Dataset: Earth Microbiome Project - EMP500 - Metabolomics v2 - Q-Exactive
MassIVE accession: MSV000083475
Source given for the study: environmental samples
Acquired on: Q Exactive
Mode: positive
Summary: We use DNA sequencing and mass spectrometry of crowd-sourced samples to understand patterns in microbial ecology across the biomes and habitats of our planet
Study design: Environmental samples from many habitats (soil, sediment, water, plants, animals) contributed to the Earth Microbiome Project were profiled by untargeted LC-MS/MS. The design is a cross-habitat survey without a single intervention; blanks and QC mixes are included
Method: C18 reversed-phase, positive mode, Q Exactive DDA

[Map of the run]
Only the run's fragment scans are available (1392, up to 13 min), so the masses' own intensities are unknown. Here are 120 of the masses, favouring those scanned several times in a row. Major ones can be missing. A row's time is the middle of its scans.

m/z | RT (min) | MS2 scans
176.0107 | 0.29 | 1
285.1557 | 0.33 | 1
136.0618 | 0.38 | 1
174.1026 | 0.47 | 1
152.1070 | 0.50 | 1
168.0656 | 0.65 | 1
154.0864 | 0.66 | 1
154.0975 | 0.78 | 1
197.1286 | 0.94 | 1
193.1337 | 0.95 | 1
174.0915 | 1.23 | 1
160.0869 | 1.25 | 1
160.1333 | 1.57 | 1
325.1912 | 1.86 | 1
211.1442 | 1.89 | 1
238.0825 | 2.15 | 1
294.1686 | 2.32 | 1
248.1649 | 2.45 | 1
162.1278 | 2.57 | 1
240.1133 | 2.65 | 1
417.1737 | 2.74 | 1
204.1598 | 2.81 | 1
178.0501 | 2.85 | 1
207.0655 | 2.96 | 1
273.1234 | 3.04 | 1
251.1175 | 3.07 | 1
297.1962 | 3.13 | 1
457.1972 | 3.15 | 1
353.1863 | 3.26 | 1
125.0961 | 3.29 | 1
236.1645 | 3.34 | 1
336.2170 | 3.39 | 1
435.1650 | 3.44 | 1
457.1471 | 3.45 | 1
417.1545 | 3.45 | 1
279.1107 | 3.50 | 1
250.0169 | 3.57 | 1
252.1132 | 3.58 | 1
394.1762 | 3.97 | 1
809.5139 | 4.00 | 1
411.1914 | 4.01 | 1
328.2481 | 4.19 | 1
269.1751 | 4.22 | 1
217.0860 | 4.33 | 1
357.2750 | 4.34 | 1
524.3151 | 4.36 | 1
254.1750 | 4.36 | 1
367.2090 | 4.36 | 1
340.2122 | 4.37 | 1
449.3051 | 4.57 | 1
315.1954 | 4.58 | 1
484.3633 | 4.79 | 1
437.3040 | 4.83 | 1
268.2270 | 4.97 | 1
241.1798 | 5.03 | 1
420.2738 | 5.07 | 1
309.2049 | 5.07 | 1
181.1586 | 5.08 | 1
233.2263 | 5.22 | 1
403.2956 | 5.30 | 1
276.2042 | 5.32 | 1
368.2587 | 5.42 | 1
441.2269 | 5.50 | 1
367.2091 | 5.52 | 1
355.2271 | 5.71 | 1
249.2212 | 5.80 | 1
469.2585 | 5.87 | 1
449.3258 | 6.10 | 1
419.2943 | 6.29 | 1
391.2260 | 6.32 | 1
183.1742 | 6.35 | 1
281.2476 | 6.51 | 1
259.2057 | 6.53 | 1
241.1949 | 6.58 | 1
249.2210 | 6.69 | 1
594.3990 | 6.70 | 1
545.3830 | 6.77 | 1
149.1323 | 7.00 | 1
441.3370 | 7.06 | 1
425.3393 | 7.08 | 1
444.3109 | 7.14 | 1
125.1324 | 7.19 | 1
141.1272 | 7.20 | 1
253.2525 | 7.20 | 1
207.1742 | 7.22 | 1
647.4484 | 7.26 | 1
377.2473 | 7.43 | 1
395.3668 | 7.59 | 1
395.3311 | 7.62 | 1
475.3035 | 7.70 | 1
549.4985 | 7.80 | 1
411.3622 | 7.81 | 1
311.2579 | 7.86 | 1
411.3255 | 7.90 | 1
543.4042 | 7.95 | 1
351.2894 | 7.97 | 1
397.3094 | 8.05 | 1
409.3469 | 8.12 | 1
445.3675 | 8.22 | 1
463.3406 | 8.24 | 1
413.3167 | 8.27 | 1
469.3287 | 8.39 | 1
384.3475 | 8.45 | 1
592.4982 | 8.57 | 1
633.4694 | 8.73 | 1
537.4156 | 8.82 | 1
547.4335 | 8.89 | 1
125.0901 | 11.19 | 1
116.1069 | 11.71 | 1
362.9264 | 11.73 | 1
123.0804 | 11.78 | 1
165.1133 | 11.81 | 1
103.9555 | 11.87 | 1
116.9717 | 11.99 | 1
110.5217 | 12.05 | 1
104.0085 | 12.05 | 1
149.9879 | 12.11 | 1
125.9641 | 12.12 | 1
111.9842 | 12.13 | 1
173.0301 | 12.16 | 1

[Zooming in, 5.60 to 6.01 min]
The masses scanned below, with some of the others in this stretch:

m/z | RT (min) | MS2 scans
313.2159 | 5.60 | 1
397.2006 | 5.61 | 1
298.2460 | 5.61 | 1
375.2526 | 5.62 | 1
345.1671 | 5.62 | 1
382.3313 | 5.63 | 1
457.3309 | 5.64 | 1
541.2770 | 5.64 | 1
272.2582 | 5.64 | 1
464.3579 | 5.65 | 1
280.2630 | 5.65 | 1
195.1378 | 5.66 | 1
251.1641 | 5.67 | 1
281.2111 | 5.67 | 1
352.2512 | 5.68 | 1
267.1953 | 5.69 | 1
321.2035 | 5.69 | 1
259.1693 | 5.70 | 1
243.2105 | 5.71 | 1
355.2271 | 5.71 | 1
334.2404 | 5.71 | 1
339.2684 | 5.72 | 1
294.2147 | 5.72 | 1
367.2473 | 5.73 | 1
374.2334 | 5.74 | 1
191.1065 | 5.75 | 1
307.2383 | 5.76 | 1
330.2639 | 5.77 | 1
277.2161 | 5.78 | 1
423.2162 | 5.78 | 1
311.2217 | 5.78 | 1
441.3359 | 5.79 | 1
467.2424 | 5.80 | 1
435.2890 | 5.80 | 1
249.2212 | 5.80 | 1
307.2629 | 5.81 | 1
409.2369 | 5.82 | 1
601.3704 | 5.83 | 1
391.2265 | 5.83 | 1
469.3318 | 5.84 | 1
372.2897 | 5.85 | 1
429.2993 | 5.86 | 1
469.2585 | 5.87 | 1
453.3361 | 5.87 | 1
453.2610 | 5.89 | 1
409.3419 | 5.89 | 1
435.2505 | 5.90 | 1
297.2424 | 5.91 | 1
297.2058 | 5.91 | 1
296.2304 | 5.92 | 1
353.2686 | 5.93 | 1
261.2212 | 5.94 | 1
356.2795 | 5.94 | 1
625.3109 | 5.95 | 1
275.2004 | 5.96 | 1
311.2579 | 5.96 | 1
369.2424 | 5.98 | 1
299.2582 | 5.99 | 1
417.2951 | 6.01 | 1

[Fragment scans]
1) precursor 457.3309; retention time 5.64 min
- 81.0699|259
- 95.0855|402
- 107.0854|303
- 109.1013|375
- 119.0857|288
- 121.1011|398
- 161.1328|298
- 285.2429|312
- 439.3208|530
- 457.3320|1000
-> The ion is C29H45O4+. (p = 0.98).
Annotated peaks:
81.0699 C6H9+
95.0855 C7H11+
107.0854 C8H11+
109.1013 C8H13+
119.0857 C9H11+
161.1328 C12H17+
285.2429 C17H33O3+
439.3208 C29H43O3+ (H2O lost)
457.3320 precursor

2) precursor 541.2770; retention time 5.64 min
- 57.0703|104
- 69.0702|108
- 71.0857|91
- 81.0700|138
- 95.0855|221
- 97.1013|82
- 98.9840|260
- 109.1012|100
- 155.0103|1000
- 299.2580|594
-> Tentatively the lipid LPI 15:0 (C24H47O12P, [M+H-H2O]+). (p = 0.68).
Annotated peaks:
57.0703 C4H9+
69.0702 C5H9+
71.0857 C5H11+
81.0700 C6H9+
95.0855 C7H11+
97.1013 C7H13+
98.9840 H4O4P+
109.1012 C8H13+
155.0103 C3H8O5P+
299.2580 C18H35O3+

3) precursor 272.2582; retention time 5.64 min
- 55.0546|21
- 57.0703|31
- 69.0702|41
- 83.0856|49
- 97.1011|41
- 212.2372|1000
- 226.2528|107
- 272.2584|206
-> Likely formula C16H33NO2 ([M+H]+, ion C16H34NO2+). (p = 0.95).
Annotated peaks:
69.0702 C5H9+
83.0856 C6H11+
97.1011 C7H13+
212.2372 C14H30N+ (C2H4O2 lost)
226.2528 C15H32N+ (CH2O2 lost)
272.2584 precursor

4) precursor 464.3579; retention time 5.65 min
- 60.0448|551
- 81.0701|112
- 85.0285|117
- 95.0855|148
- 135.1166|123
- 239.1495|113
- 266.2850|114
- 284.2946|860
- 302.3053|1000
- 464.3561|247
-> The ion is C24H50NO7+. (p = 1.00).
Annotated peaks:
60.0448 C2H6NO+
81.0701 C6H9+
85.0285 C4H5O2+
95.0855 C7H11+
135.1166 C10H15+
239.1495 C10H23O6+
266.2850 C18H36N+
284.2946 C18H38NO+
302.3053 C18H40NO2+
464.3561 precursor

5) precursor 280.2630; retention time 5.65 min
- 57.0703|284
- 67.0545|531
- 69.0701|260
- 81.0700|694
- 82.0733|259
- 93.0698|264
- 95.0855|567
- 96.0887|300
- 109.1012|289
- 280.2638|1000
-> The ion is C18H34NO+. (p = 0.95).
Annotated peaks:
57.0703 C4H9+
67.0545 C5H7+
69.0701 C5H9+
81.0700 C6H9+
93.0698 C7H9+
95.0855 C7H11+
109.1012 C8H13+
280.2638 precursor

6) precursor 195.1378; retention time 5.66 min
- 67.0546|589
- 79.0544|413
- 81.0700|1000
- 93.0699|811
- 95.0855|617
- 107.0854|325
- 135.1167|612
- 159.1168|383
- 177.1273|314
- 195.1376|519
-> The ion is C12H19O2+. (p = 1.00).
Annotated peaks:
67.0546 C5H7+
79.0544 C6H7+
81.0700 C6H9+
93.0699 C7H9+
95.0855 C7H11+
107.0854 C8H11+ (C4H8O2 lost)
135.1167 C10H15+ (C2H4O2 lost)
159.1168 C12H15+ (2 H2O lost)
177.1273 C12H17O+ (H2O lost)
195.1376 precursor

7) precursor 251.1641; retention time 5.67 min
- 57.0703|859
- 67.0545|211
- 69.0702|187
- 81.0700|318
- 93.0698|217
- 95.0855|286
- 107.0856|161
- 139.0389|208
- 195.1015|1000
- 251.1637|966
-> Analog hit: 4,4a-Dimethyl-6-prop-1-en-2-yl-1,3,4,5,6,7-hexahydronaphthalen-2-one | C=C(C)C1CC=C2CC(=O)CC(C)C2(C)C1 | [M+H]+ | delta +31.9898 | +O2. That gives C15H22O3 ([M+H]+). The link is tentative.
Annotated peaks:
57.0703 C4H9+
67.0545 C5H7+
69.0702 C5H9+
81.0700 C6H9+
93.0698 C7H9+
95.0855 C7H11+
107.0856 C8H11+
139.0389 C7H7O3+
195.1015 C11H15O3+ (C4H8 lost)
251.1637 precursor

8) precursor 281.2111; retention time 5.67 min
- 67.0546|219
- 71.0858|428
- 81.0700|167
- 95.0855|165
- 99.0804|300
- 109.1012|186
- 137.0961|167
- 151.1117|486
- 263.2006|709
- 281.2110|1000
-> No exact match. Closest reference: FA 18:2;O3 ([M+H-2H2O]+ 293.2111), shifted by -12.0000 (-C). Ion formula C17H29O3+. The link is tentative.
Annotated peaks:
67.0546 C5H7+
71.0858 C5H11+
81.0700 C6H9+
95.0855 C7H11+
109.1012 C8H13+
137.0961 C9H13O+
151.1117 C10H15O+
263.2006 C17H27O2+ (H2O lost)
281.2110 precursor

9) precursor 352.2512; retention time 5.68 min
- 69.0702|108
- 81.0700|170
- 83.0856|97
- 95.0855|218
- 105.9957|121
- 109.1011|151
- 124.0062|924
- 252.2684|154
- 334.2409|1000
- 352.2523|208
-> Likely formula C17H37NO4S ([M+H]+, ion C17H38NO4S+). (p = 0.98). Class: Organic sulfonic acids and derivatives.
Annotated peaks:
69.0702 C5H9+
81.0700 C6H9+
83.0856 C6H11+
95.0855 C7H11+
105.9957 C2H4NO2S+
109.1011 C8H13+
124.0062 C2H6NO3S+
252.2684 C17H34N+
334.2409 C17H36NO3S+ (H2O lost)
352.2523 precursor

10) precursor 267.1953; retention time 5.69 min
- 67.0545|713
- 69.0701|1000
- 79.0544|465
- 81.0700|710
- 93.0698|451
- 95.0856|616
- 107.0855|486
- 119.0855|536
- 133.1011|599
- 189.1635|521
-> Level 3: related to FA 18:3;O, with -C2H4 (-28.0313 Da). So [M+H]+ of C16H26O3. The link is tentative.
Annotated peaks:
67.0545 C5H7+
69.0701 C5H9+
79.0544 C6H7+
81.0700 C6H9+
93.0698 C7H9+
95.0856 C7H11+
107.0855 C8H11+
119.0855 C9H11+
133.1011 C10H13+

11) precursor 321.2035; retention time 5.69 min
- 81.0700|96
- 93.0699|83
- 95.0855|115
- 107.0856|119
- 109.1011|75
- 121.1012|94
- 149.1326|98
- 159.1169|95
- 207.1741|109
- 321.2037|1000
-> Best ion formula, uncertain: C17H30NaO4+. This ion alone may not settle the call. (p = 0.82).
Annotated peaks:
81.0700 C6H9+
93.0699 C7H9+
95.0855 C7H11+
107.0856 C8H11+
109.1011 C8H13+
149.1326 C11H17+
159.1169 C12H15+
207.1741 C14H23O+
321.2037 precursor

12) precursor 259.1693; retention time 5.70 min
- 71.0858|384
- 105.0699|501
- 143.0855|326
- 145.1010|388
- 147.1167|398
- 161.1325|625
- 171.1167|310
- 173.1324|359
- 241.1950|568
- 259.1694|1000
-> The ion is C17H23O2+. (p = 1.00).
Annotated peaks:
71.0858 C5H11+
105.0699 C8H9+
143.0855 C11H11+
145.1010 C11H13+
147.1167 C11H15+
161.1325 C12H17+ (C5H6O2 lost)
171.1167 C13H15+ (C4H8O2 lost)
173.1324 C13H17+ (C4H6O2 lost)
259.1694 precursor

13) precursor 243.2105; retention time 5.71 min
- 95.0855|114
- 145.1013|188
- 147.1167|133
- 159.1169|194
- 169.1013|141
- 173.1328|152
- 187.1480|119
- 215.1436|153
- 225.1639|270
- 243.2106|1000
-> The ion is C18H27+. (p = 1.00).
Ranked candidates for C18H28O [M+H-H2O]+:
CCC=CCC=CCC=CC=CC(O)CC=CCC (in silico): 4%
CCC=CCC=CC=CC(O)CC=CCC=CCC (in silico): 3%
CCC=CCC=CCC=CCC=CC=CC(O)CC (in silico): 3%
something else: 90%
Annotated peaks:
95.0855 C7H11+
145.1013 C11H13+ (C7H14 lost)
147.1167 C11H15+ (C7H12 lost)
159.1169 C12H15+ (C6H12 lost)
173.1328 C13H17+ (C5H10 lost)
187.1480 C14H19+ (C4H8 lost)
243.2106 precursor

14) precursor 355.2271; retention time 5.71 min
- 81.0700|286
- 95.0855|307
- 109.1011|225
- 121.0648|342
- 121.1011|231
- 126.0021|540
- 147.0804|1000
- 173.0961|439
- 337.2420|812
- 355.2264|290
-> Best ion formula, uncertain: C23H31O3+. (p = 0.55).
Ranked candidates for C23H30O3 [M+H]+:
COc1ccc2c(c1)CCC1C2CCC2(C)C(C(C)OC(C)=O)=CCC12: 8%
CC(=O)OC(C)C1CCC2C3C=CC4=CC(=O)C=CC4(C)C3CCC12C: 7%
something else: 85%
Annotated peaks:
81.0700 C6H9+
95.0855 C7H11+
109.1011 C8H13+
121.0648 C8H9O+
147.0804 C10H11O+
173.0961 C12H13O+
355.2264 precursor

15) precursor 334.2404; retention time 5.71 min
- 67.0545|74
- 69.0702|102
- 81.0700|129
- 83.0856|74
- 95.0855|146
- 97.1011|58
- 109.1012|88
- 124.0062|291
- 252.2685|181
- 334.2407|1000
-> Elutes with scan 9, and together they fit one molecule, C17H37NO4S, as [M+H]+ there and [M+H-H2O]+ here. Going by this scan only: Low-mass fragments fit 109.1012 C8H13+, 97.1011 C7H13+, 95.0855 C7H11+, 83.0856 C6H11+, 81.0700 C6H9+, 69.0702 C5H9+, 67.0545 C5H7+. Candidate ion formulas, none certain: C17H36NO3S+ 0.24.

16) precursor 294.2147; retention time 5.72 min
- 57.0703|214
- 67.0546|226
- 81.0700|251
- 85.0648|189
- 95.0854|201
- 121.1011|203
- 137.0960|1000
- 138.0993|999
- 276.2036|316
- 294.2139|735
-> The ion is C18H29O3+. The selected precursor is its M+1 isotope peak. (p = 0.94)

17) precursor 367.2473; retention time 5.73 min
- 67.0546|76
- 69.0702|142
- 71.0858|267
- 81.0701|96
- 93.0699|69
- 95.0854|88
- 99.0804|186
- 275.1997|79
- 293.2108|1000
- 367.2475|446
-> The ion is C21H35O5+. (p = 0.96).
Annotated peaks:
67.0546 C5H7+
69.0702 C5H9+
71.0858 C5H11+
81.0701 C6H9+
93.0699 C7H9+
95.0854 C7H11+
99.0804 C6H11O+
275.1997 C18H27O2+ (C3H8O3 lost)
293.2108 C18H29O3+ (C3H6O2 lost)
367.2475 precursor

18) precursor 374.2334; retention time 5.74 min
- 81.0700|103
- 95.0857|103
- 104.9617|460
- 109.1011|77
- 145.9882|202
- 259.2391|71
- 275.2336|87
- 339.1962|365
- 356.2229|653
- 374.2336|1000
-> Comes out with scan 9, and the two masses fit one molecule, C17H37NO4S, as [M+H]+ there and [M+Na]+ here. The ion is then C17H37NNaO4S+.
Annotated peaks:
81.0700 C6H9+
95.0857 C7H11+
104.9617 H2NaO3S+
109.1011 C8H13+
145.9882 C2H5NNaO3S+
356.2229 C17H35NNaO3S+ (H2O lost)
374.2336 precursor

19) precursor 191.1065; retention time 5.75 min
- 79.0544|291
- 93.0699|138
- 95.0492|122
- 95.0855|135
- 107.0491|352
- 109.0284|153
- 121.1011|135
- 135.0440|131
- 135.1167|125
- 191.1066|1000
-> The ion is C12H15O2+. (p = 0.99).
Annotated peaks:
79.0544 C6H7+
93.0699 C7H9+ (C5H6O2 lost)
95.0492 C6H7O+ (C6H8O lost)
95.0855 C7H11+ (C5H4O2 lost)
107.0491 C7H7O+ (C5H8O lost)
109.0284 C6H5O2+ (C6H10 lost)
135.0440 C8H7O2+ (C4H8 lost)
135.1167 C10H15+ (C2O2 lost)
191.1066 precursor

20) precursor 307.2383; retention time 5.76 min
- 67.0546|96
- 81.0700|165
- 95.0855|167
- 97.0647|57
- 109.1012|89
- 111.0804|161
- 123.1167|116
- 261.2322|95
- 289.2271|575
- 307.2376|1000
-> Formula only (level 4): C18H30N2O2, [M+H]+.
Annotated peaks:
67.0546 C5H7+
81.0700 C6H9+
95.0855 C7H11+
97.0647 C6H9O+
109.1012 C8H13+
111.0804 C7H11O+
123.1167 C9H15+
261.2322 C17H29N2+ (CH2O2 lost)
289.2271 C18H29N2O+ (H2O lost)
307.2376 precursor

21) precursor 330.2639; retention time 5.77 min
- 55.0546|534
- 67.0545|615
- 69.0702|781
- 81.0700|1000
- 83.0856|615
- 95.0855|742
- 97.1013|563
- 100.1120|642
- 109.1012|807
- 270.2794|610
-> The ion is C18H36NO4+. (p = 0.98).
Annotated peaks:
55.0546 C4H7+
67.0545 C5H7+
69.0702 C5H9+
81.0700 C6H9+
83.0856 C6H11+
95.0855 C7H11+
97.1013 C7H13+
109.1012 C8H13+

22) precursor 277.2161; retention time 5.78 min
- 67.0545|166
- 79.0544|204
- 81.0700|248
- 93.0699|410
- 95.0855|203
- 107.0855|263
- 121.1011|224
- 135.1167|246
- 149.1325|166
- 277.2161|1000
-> The ion is C18H29O2+. (p = 1.00).
Annotated peaks:
67.0545 C5H7+
79.0544 C6H7+
81.0700 C6H9+
93.0699 C7H9+
95.0855 C7H11+
107.0855 C8H11+
135.1167 C10H15+
149.1325 C11H17+
277.2161 precursor

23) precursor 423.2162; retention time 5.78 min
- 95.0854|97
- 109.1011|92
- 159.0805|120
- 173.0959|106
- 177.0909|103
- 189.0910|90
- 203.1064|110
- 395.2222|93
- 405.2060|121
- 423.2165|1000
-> The ion is C26H31O5+. (p = 0.99).
Annotated peaks:
95.0854 C7H11+
109.1011 C8H13+
159.0805 C11H11O+
173.0959 C12H13O+
177.0909 C11H13O2+
189.0910 C12H13O2+
203.1064 C13H15O2+
395.2222 C25H31O4+ (CO lost)
405.2060 C26H29O4+ (H2O lost)
423.2165 precursor

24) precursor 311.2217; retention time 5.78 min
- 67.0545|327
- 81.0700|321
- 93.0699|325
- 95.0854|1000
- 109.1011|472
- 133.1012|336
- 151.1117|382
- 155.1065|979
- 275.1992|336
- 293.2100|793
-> The ion is C18H31O4+. (p = 1.00).
Annotated peaks:
67.0545 C5H7+
81.0700 C6H9+
93.0699 C7H9+
95.0854 C7H11+
109.1011 C8H13+
133.1012 C10H13+
151.1117 C10H15O+
155.1065 C9H15O2+
293.2100 C18H29O3+ (H2O lost)

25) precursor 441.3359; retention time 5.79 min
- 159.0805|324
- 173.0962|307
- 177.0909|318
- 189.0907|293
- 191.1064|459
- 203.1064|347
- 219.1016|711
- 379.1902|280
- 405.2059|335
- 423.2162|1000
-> Best ion formula, uncertain: C29H45O3+. (p = 0.81).
Annotated peaks:
159.0805 C11H11O+
173.0962 C12H13O+
177.0909 C11H13O2+
189.0907 C12H13O2+
191.1064 C12H15O2+
203.1064 C13H15O2+
219.1016 C13H15O3+

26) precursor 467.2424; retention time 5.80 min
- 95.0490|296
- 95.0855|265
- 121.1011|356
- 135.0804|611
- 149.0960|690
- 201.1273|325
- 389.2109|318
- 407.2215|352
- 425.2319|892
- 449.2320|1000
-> The ion is C28H35O6+. (p = 1.00).
Annotated peaks:
95.0490 C6H7O+
95.0855 C7H11+
135.0804 C9H11O+
149.0960 C10H13O+
201.1273 C14H17O+
389.2109 C26H29O3+ (C2H6O3 lost)
407.2215 C26H31O4+ (C2H4O2 lost)
425.2319 C26H33O5+ (C2H2O lost)
449.2320 C28H33O5+ (H2O lost)

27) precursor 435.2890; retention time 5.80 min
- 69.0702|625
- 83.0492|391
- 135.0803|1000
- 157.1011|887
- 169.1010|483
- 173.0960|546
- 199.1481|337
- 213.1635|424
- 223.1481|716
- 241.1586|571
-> Best ion formula, uncertain: C29H39O3+. (p = 0.70).
Annotated peaks:
69.0702 C5H9+
83.0492 C5H7O+
135.0803 C9H11O+
157.1011 C12H13+
169.1010 C13H13+
173.0960 C12H13O+
199.1481 C15H19+
213.1635 C16H21+
223.1481 C17H19+
241.1586 C17H21O+

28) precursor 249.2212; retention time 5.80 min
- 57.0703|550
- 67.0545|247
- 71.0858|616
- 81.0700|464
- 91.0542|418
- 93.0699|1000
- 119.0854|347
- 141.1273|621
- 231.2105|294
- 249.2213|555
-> The ion is C17H29O+. (p = 0.99).
Annotated peaks:
57.0703 C4H9+
67.0545 C5H7+
71.0858 C5H11+
81.0700 C6H9+
91.0542 C7H7+
93.0699 C7H9+
119.0854 C9H11+
141.1273 C9H17O+
231.2105 C17H27+ (H2O lost)
249.2213 precursor

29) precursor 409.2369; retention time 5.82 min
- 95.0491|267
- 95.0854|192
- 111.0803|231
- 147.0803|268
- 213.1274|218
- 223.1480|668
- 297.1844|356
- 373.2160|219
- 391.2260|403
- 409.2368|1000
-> The ion is C26H33O4+. (p = 0.99).
Annotated peaks:
95.0491 C6H7O+
95.0854 C7H11+
111.0803 C7H11O+
147.0803 C10H11O+
213.1274 C15H17O+
223.1480 C17H19+
297.1844 C20H25O2+
373.2160 C26H29O2+ (2 H2O lost)
391.2260 C26H31O3+ (H2O lost)
409.2368 precursor

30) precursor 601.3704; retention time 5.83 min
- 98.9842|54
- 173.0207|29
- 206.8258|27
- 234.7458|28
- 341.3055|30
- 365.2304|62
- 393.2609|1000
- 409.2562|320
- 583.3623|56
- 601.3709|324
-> Best ion formula, uncertain: C33H54NaO8+. (p = 0.75).
Annotated peaks:
365.2304 C19H34NaO5+
393.2609 C21H38NaO5+
409.2562 C21H38NaO6+
601.3709 precursor

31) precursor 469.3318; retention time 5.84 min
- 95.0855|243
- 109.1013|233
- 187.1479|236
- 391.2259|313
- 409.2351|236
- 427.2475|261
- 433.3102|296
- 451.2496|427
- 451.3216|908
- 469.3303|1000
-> The ion is C30H45O4+. (p = 0.98).
Annotated peaks:
95.0855 C7H11+
109.1013 C8H13+
187.1479 C14H19+
433.3102 C30H41O2+ (2 H2O lost)
451.3216 C30H43O3+ (H2O lost)
469.3303 precursor

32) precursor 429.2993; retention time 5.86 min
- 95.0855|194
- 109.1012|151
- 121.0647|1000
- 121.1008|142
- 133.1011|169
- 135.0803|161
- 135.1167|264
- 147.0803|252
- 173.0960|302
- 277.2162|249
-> The ion is C27H41O4+. (p = 1.00).
Annotated peaks:
95.0855 C7H11+
109.1012 C8H13+
121.0647 C8H9O+
133.1011 C10H13+
135.0803 C9H11O+
135.1167 C10H15+
147.0803 C10H11O+
173.0960 C12H13O+
277.2162 C18H29O2+

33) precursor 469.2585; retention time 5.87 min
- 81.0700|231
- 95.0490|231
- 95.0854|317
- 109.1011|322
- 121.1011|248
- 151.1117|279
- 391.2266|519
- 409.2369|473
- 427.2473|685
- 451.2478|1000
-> The ion is C28H37O6+. (p = 0.99).
Annotated peaks:
81.0700 C6H9+
95.0490 C6H7O+
95.0854 C7H11+
109.1011 C8H13+
151.1117 C10H15O+
391.2266 C26H31O3+ (C2H6O3 lost)
409.2369 C26H33O4+ (C2H4O2 lost)
427.2473 C26H35O5+ (C2H2O lost)
451.2478 C28H35O5+ (H2O lost)

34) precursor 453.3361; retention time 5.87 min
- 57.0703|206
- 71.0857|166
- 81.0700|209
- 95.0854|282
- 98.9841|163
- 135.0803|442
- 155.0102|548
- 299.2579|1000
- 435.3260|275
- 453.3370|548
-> The ion is C30H45O3+. (p = 0.93).
Ranked candidates for C30H46O4 [M+H-H2O]+:
enoxolone, CC1(C(=O)O)CCC2(C)CCC3(C)C(=CC(=O)C4C5(C)CCC(O)C(C)(C)C5CCC43C)C2C1: 11%
something else: 89%
Annotated peaks:
57.0703 C4H9+
71.0857 C5H11+
81.0700 C6H9+
95.0854 C7H11+
135.0803 C9H11O+
299.2579 C18H35O3+
435.3260 C30H43O2+ (H2O lost)
453.3370 precursor

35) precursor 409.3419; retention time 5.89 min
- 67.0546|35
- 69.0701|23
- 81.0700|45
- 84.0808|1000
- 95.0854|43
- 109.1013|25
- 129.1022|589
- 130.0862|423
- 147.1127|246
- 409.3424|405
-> FA 18:2 amide of lysine, C24H44N2O3, [M+H]+ (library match). Compound class: N-acyl amide.
Annotated peaks:
67.0546 C5H7+
69.0701 C5H9+
81.0700 C6H9+
84.0808 C5H10N+
95.0854 C7H11+
109.1013 C8H13+
129.1022 C6H13N2O+
130.0862 C6H12NO2+
147.1127 C6H15N2O2+
409.3424 precursor

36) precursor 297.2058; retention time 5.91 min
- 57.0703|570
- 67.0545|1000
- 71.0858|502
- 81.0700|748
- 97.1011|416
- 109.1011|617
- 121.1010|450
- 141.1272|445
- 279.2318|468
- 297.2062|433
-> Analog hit: FA 18:3;O | [M+H]+ | delta +1.9793 | +O -CH2. That gives C17H28O4 ([M+H]+). The scaffold is a hypothesis.
Annotated peaks:
57.0703 C4H9+
67.0545 C5H7+
71.0858 C5H11+
81.0700 C6H9+
97.1011 C7H13+
109.1011 C8H13+
297.2062 precursor

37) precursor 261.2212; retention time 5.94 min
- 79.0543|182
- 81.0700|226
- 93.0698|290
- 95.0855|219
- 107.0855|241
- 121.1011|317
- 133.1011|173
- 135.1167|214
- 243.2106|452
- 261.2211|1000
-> The ion is C18H29O+. (p = 1.00). Class: Fatty Acyls.
Annotated peaks:
79.0543 C6H7+
81.0700 C6H9+
93.0698 C7H9+
95.0855 C7H11+
107.0855 C8H11+
133.1011 C10H13+
135.1167 C10H15+
243.2106 C18H27+ (H2O lost)
261.2211 precursor

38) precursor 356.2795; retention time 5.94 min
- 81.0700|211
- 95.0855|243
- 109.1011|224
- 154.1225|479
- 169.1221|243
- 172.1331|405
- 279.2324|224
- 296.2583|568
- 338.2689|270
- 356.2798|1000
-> The ion is C20H38NO4+. (p = 0.99).
Annotated peaks:
81.0700 C6H9+
95.0855 C7H11+
109.1011 C8H13+
154.1225 C9H16NO+
169.1221 C10H17O2+
172.1331 C9H18NO2+
279.2324 C18H31O2+ (C2H7NO2 lost)
296.2583 C18H34NO2+ (C2H4O2 lost)
338.2689 C20H36NO3+ (H2O lost)
356.2798 precursor

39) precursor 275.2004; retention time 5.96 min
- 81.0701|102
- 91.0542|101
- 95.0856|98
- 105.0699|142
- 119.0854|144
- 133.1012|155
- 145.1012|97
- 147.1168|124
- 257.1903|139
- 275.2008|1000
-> The ion is C18H27O2+. (p = 1.00). Class: Fatty Acyls.
Annotated peaks:
81.0701 C6H9+
91.0542 C7H7+
95.0856 C7H11+
105.0699 C8H9+
119.0854 C9H11+
133.1012 C10H13+
145.1012 C11H13+
147.1168 C11H15+
257.1903 C18H25O+ (H2O lost)
275.2008 precursor

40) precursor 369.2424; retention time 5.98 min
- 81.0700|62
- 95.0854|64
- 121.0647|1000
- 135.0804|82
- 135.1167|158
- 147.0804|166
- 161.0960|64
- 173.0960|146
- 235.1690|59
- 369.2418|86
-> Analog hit: 17alpha-Ethinylestradiol-3-methylether | C#CC1(O)CCC2C3CCc4cc(OC)ccc4C3CCC21C | [M+H]+ | delta +58.0419 | +C3H6O. So [M+H]+ of C24H32O3. The scaffold is a hypothesis.
Annotated peaks:
81.0700 C6H9+
95.0854 C7H11+
121.0647 C8H9O+
135.0804 C9H11O+
135.1167 C10H15+
147.0804 C10H11O+
161.0960 C11H13O+
173.0960 C12H13O+
369.2418 precursor

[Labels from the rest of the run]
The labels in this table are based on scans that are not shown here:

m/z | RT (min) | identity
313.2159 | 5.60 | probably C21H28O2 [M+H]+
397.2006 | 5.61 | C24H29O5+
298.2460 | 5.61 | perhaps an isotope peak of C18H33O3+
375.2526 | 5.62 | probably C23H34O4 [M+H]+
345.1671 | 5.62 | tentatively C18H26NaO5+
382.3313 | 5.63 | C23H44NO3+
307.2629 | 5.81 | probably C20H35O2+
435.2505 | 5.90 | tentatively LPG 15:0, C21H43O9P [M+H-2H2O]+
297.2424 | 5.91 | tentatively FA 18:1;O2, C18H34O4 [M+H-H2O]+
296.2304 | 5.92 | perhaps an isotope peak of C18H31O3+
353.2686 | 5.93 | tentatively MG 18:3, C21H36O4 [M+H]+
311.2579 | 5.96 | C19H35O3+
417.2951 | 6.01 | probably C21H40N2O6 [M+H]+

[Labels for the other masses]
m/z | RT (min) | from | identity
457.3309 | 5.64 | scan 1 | C29H45O4+
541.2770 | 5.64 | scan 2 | tentatively LPI 15:0, C24H47O12P [M+H-H2O]+
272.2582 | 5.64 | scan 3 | probably C16H33NO2 [M+H]+
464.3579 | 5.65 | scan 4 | C24H50NO7+
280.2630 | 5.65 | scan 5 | C18H34NO+
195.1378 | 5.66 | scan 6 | C12H19O2+
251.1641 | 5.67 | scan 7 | probably C15H22O3 [M+H]+
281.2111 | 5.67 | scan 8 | C17H29O3+
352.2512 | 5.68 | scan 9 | probably C17H37NO4S [M+H]+
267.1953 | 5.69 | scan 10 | probably C16H26O3 [M+H]+
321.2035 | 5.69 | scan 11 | tentatively C17H30NaO4+
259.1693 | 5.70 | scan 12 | C17H23O2+
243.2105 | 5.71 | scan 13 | C18H27+
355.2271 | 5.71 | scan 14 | tentatively C23H31O3+
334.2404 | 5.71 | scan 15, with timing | probably [M+H-H2O]+ of the molecule that gives 352.2512 (C17H37NO4S)
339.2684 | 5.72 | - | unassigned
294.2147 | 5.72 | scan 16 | perhaps an isotope peak of C18H29O3+
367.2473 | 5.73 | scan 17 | C21H35O5+
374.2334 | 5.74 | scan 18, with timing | probably [M+Na]+ of the molecule that gives 352.2512 (C17H37NO4S)
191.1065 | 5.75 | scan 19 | C12H15O2+
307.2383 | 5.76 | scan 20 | probably C18H30N2O2 [M+H]+
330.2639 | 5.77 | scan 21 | C18H36NO4+
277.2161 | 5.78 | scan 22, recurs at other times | C18H29O2+ (perhaps background, or a peak's tail)
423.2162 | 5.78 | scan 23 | C26H31O5+
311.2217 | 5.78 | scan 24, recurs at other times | C18H31O4+ (perhaps background, or a peak's tail)
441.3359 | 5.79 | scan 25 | tentatively C29H45O3+
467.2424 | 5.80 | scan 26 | C28H35O6+
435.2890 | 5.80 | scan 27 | tentatively C29H39O3+
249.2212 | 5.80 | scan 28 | C17H29O+
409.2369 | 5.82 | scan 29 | C26H33O4+
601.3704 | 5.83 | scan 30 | tentatively C33H54NaO8+
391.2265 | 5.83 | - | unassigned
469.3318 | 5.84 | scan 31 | C30H45O4+
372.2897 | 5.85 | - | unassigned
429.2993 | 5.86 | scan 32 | C27H41O4+
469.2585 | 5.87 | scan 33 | C28H37O6+
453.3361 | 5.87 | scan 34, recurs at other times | C30H45O3+ (perhaps background, or a peak's tail)
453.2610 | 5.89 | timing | probably [M+H-H2O]+ of the molecule that gives 435.2505 (tentatively LPG 15:0)
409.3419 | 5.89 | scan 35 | putatively FA 18:2 amide of lysine, C24H44N2O3 [M+H]+
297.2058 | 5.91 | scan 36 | probably C17H28O4 [M+H]+
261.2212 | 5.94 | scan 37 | C18H29O+
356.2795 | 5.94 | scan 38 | C20H38NO4+
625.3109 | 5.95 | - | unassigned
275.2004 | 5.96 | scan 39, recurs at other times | C18H27O2+ (perhaps background, or a peak's tail)
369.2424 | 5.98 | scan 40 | probably C24H32O3 [M+H]+
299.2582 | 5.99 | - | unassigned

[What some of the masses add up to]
- At 5.68 min, 3 masses probably come from one molecule, C17H37NO4S: 352.2512 [M+H]+, 374.2334 [M+Na]+ and 334.2404 [M+H-H2O]+.
- At 5.90 min, 2 masses probably come from one molecule, tentatively LPG 15:0 (C21H43O9P): 435.2505 [M+H-2H2O]+ and 453.2610 [M+H-H2O]+.